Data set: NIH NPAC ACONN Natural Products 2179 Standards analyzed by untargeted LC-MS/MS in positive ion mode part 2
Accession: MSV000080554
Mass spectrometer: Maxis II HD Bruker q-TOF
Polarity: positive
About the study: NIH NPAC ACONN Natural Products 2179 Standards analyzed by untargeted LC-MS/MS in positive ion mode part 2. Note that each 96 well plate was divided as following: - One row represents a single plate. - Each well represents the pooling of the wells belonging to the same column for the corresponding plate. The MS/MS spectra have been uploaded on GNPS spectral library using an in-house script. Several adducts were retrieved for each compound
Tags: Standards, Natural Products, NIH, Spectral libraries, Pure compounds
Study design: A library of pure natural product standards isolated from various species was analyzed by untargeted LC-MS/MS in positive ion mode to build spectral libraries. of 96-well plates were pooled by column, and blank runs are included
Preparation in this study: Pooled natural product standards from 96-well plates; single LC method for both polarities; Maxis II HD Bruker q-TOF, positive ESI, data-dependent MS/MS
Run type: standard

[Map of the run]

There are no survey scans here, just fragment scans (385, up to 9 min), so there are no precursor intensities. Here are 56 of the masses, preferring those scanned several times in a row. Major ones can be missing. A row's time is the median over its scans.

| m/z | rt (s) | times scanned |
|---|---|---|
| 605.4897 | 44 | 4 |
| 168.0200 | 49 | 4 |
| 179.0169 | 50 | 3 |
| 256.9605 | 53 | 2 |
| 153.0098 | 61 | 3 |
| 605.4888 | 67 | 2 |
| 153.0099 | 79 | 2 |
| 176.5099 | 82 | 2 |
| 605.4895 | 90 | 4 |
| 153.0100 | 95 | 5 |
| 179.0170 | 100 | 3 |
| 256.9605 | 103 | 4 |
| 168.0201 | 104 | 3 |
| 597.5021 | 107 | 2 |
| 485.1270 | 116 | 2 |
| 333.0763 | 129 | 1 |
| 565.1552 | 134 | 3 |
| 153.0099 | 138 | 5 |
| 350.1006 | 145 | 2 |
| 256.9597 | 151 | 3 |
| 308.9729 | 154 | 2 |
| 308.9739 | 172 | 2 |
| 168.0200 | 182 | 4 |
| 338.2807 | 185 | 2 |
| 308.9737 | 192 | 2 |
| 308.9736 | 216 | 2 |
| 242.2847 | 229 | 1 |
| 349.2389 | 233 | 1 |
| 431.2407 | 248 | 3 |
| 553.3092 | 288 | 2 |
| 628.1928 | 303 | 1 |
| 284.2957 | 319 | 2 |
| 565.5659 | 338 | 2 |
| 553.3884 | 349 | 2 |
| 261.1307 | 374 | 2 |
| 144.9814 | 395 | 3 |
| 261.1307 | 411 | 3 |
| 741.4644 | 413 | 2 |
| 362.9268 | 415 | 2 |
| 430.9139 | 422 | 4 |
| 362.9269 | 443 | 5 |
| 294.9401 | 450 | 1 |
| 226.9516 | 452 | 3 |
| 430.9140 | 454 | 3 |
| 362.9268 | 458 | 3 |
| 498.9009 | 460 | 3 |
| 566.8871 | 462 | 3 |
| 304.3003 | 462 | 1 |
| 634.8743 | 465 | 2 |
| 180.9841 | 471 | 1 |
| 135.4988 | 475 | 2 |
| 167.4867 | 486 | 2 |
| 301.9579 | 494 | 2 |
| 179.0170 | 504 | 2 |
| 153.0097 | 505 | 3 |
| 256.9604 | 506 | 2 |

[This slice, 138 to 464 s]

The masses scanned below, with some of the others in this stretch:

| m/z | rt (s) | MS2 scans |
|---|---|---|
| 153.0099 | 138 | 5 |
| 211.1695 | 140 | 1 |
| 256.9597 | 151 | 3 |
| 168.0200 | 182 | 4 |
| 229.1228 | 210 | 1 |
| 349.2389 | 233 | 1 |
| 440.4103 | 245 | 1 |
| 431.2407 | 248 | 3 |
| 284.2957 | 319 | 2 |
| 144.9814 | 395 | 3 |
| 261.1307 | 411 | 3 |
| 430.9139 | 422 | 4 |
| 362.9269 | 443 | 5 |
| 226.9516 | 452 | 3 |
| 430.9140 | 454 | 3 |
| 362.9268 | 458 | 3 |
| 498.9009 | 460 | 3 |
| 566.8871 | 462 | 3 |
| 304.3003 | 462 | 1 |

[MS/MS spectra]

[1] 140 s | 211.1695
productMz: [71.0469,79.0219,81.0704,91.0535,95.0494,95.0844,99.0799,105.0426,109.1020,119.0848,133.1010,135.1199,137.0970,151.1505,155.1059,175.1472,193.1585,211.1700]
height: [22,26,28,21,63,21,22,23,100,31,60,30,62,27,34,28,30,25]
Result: The ion is C13H23O2+.

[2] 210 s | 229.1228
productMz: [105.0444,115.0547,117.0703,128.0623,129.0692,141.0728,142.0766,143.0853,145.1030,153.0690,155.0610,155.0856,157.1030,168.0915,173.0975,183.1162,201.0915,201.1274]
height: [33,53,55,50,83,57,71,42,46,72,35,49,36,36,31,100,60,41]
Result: The ion is C15H17O2+.

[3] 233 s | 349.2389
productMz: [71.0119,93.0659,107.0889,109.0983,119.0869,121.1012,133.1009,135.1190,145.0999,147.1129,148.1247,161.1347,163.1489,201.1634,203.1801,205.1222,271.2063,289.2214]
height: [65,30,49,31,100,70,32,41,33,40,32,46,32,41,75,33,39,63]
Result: The ion is C21H33O4+.

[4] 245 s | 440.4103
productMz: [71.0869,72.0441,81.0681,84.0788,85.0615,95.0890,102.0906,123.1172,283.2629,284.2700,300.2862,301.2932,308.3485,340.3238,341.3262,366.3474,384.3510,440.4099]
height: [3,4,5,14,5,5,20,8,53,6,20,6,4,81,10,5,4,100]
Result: C27H54NO3+; most likely C27H53NO3 as [M+H]+. No structure assigned.
Structure candidates for C27H53NO3 [M+H]+, most likely first:
CCCCCCCCCCCCCCCC(=O)OCCN1C(C)(C)CC(O)CC1(C)C (in silico) (20%)
not listed (80%)

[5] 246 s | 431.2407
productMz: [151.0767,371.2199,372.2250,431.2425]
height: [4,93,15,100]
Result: The ion is C23H36NaO6+.

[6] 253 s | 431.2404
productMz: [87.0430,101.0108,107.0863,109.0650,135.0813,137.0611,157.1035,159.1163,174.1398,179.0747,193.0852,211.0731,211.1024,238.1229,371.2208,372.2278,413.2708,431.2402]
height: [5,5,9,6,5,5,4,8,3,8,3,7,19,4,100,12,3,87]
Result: The ion is C23H36NaO6+.

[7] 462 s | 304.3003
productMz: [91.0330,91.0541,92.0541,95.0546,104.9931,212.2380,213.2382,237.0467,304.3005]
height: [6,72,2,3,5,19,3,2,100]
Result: [M]+ of C21H38N: Benzododecinium, CCCCCCCCCCCC[N+](C)(C)Cc1ccccc1, or an isomer much like it. Likely class: Benzene and substituted derivatives.
Structure candidates for C21H38N [M]+, most likely first:
Benzododecinium, CCCCCCCCCCCC[N+](C)(C)Cc1ccccc1 (47%)
not listed (53%)

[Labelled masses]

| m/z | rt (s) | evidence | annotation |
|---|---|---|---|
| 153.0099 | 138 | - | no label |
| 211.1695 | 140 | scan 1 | C13H23O2+ |
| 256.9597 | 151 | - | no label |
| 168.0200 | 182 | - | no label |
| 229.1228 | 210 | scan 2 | C15H17O2+ |
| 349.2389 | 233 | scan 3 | C21H33O4+ |
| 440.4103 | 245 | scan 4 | probably C27H53NO3 [M+H]+ |
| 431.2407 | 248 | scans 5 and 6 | C23H36NaO6+ |
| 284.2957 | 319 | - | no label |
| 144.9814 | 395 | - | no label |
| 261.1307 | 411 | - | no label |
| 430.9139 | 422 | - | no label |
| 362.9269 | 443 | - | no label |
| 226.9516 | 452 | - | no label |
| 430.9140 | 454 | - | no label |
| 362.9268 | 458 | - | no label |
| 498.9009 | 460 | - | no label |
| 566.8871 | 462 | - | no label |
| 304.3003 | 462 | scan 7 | Benzododecinium or an isomer, C21H38N [M]+, usually a lab contaminant |